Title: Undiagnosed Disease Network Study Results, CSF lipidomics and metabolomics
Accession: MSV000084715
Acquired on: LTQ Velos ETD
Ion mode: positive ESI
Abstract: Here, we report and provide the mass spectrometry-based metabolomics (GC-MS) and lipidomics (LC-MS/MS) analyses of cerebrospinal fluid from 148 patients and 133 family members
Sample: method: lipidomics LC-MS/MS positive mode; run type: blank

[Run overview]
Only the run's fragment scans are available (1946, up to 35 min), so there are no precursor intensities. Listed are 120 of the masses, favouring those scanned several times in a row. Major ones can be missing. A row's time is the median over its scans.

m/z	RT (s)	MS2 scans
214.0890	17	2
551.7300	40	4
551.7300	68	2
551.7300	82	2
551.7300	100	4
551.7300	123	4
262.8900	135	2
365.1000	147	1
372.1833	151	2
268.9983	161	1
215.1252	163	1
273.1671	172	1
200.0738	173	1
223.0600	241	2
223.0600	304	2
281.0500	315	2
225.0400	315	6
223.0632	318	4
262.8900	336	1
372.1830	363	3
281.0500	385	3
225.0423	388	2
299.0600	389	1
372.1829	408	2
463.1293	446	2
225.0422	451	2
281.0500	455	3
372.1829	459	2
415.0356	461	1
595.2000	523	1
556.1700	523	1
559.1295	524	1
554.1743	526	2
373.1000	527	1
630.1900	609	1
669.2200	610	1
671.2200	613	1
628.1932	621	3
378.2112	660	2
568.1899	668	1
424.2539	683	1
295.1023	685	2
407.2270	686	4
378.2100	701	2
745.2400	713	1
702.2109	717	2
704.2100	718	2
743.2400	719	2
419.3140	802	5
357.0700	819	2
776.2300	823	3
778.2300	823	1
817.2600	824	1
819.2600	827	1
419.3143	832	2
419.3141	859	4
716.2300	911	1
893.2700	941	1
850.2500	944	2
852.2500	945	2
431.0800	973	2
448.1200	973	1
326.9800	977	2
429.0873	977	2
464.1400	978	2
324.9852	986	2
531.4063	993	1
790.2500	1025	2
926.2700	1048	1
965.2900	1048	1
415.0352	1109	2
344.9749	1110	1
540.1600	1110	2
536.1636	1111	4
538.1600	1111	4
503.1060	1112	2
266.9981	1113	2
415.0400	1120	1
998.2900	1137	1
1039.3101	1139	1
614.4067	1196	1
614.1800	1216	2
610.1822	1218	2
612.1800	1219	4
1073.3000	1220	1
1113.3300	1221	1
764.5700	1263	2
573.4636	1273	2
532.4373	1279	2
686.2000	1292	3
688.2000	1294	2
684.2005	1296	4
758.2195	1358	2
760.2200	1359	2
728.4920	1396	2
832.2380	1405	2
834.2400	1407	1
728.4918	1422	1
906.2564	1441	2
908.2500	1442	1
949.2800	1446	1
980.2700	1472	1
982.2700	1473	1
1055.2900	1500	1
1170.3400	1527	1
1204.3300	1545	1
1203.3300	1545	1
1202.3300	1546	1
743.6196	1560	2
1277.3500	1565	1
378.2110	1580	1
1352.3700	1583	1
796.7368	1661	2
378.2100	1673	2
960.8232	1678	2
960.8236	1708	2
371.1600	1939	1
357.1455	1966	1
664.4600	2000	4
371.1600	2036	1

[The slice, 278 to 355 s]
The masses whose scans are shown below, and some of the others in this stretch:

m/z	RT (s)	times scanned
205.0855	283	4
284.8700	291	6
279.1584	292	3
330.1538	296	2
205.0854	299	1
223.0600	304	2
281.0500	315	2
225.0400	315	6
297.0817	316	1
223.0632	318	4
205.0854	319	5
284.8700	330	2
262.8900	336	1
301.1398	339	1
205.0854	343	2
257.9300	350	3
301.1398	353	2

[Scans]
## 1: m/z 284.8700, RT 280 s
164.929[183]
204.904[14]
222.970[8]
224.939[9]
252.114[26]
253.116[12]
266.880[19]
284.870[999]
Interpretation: Reads as inorganic or metal-containing ion. (p = 0.80)

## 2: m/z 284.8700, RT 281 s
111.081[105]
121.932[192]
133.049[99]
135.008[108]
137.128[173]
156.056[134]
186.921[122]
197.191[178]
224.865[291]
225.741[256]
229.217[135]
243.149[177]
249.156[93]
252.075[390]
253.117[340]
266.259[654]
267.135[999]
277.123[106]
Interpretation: Reads as inorganic or metal-containing ion. This scan alone may not settle the call. (p = 0.78)

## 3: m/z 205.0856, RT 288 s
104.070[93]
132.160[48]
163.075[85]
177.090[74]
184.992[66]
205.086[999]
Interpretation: Best ion formula, uncertain: C12H13O3+. This scan alone may not settle the call.

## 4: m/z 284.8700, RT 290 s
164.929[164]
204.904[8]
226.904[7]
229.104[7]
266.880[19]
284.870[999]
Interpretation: Reads as inorganic or metal-containing ion. (p = 0.80)

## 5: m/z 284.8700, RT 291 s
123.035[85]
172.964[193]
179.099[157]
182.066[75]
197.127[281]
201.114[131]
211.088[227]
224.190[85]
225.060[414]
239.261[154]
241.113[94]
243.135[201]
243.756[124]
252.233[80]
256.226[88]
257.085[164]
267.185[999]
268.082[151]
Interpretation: Reads as inorganic or metal-containing ion. This scan alone may not settle the call. (p = 0.78)

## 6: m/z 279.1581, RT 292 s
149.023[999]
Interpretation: Ion C16H23O4+, likely [M+H]+ of C16H22O4; structure open. (p = 0.83). Class: Benzene and substituted derivatives.
Peak assignments:
  149.023: C8H5O3+

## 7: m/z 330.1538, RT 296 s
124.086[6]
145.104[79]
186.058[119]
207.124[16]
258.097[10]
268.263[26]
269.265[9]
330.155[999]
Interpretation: Candidate ion formulas, none certain: C19H24NO2S+ 0.13.

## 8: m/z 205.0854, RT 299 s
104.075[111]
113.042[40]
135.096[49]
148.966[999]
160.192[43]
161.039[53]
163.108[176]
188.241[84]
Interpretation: Best ion formula, uncertain: C12H13O3+. This scan alone may not settle the call. Some main peaks are unassigned, so the spectrum may be mixed.

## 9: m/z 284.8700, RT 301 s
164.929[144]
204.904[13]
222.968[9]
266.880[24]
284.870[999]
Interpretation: Reads as inorganic or metal-containing ion. (p = 0.80)

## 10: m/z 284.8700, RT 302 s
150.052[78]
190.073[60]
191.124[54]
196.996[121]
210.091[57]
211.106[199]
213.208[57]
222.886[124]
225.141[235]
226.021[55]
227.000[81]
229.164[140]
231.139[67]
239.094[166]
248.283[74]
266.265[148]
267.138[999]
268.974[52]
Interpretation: Reads as inorganic or metal-containing ion. This scan alone may not settle the call. (p = 0.78)

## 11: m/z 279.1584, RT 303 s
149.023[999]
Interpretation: Ion C16H23O4+, likely [M+H]+ of C16H22O4; structure open. (p = 0.82). Class: Benzene and substituted derivatives.
Peak assignments:
  149.023: C8H5O3+

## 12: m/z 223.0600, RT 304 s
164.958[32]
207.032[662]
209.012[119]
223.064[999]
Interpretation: Reads as siloxane background ion. (p = 0.95)

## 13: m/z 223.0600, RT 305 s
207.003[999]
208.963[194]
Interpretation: Reads as siloxane background ion. This scan alone may not settle the call. (p = 0.93)

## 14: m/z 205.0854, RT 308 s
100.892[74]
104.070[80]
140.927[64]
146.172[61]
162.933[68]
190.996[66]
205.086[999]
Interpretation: Best ion formula, uncertain: C12H13O3+. This scan alone may not settle the call.

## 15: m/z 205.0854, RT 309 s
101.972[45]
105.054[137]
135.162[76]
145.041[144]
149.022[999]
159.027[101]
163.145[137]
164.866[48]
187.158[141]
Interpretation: Best ion formula, uncertain: C12H13O3+. This scan alone may not settle the call. Some main peaks are unassigned, so the spectrum may be mixed.

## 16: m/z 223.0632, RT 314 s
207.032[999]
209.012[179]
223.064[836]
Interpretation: Reads as siloxane background ion. (p = 0.95)

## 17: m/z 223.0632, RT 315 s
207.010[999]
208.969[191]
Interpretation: Reads as siloxane background ion. This scan alone may not settle the call. (p = 0.93)

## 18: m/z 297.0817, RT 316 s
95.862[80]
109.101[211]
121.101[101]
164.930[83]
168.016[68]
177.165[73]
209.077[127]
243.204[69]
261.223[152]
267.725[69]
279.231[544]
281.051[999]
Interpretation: Reads as siloxane background ion. (p = 0.95)

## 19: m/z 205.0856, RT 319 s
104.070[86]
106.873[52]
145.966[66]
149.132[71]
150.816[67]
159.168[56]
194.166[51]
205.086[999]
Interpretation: Best ion formula, uncertain: C12H13O3+. This scan alone may not settle the call.

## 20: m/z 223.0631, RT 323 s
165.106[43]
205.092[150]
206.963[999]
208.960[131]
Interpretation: Reads as siloxane background ion. This scan alone may not settle the call. (p = 0.93)

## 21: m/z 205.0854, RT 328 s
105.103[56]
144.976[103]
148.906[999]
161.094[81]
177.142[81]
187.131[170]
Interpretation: Best ion formula, uncertain: C12H13O3+. This scan alone may not settle the call. Some main peaks are unassigned, so the spectrum may be mixed.

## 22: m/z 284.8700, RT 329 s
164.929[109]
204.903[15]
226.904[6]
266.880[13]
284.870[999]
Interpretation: Reads as inorganic or metal-containing ion. (p = 0.80)

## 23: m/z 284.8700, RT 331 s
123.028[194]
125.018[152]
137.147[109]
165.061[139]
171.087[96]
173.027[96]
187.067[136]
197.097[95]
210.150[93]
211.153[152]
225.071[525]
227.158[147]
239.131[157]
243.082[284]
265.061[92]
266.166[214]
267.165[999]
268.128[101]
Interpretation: Reads as inorganic or metal-containing ion. This scan alone may not settle the call. (p = 0.78)

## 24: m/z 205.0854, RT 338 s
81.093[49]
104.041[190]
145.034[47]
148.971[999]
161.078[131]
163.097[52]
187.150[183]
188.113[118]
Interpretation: Best ion formula, uncertain: C12H13O3+. This scan alone may not settle the call. Some main peaks are unassigned, so the spectrum may be mixed.

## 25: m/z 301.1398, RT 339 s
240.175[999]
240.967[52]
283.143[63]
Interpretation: Ion formula C16H22NaO4+; adduct and structure open. Another ion of the same compound would help confirm this.

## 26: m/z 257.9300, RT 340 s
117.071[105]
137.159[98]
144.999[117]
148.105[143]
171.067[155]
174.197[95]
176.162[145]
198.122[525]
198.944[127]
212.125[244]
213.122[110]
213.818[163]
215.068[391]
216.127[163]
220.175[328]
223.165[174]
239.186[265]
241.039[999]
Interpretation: No annotation.

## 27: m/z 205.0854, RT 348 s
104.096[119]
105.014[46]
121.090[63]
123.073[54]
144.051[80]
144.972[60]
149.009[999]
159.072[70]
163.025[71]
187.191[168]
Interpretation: Best ion formula, uncertain: C12H13O3+. This scan alone may not settle the call. Some main peaks are unassigned, so the spectrum may be mixed.

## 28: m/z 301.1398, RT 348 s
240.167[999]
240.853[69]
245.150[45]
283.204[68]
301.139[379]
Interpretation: Ion formula C16H22NaO4+; adduct and structure open. Another ion of the same compound would help confirm this.

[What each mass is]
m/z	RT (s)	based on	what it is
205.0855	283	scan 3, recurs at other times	tentatively C12H13O3+ (perhaps background, or a peak's tail)
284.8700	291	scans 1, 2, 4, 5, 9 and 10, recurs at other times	probably an inorganic or metal-containing ion (perhaps background, or a peak's tail)
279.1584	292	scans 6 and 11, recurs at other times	probably C16H22O4 [M+H]+ (perhaps background, or a peak's tail)
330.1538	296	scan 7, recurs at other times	unknown (perhaps background, or a peak's tail)
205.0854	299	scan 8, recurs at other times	tentatively C12H13O3+ (the spectrum may be mixed) (perhaps background, or a peak's tail)
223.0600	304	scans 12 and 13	probably a siloxane background ion
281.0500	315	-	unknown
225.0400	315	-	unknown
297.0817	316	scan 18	probably a siloxane background ion
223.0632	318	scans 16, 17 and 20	probably a siloxane background ion
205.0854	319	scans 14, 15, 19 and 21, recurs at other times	tentatively C12H13O3+ (perhaps background, or a peak's tail)
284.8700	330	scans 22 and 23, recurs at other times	probably an inorganic or metal-containing ion (perhaps background, or a peak's tail)
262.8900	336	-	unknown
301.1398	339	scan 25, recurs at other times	probably C16H22NaO4+ (perhaps background, or a peak's tail)
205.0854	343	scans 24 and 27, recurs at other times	tentatively C12H13O3+ (the spectrum may be mixed) (perhaps background, or a peak's tail)
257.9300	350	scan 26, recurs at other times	unknown (perhaps background, or a peak's tail)
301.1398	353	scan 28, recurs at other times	probably C16H22NaO4+ (perhaps background, or a peak's tail)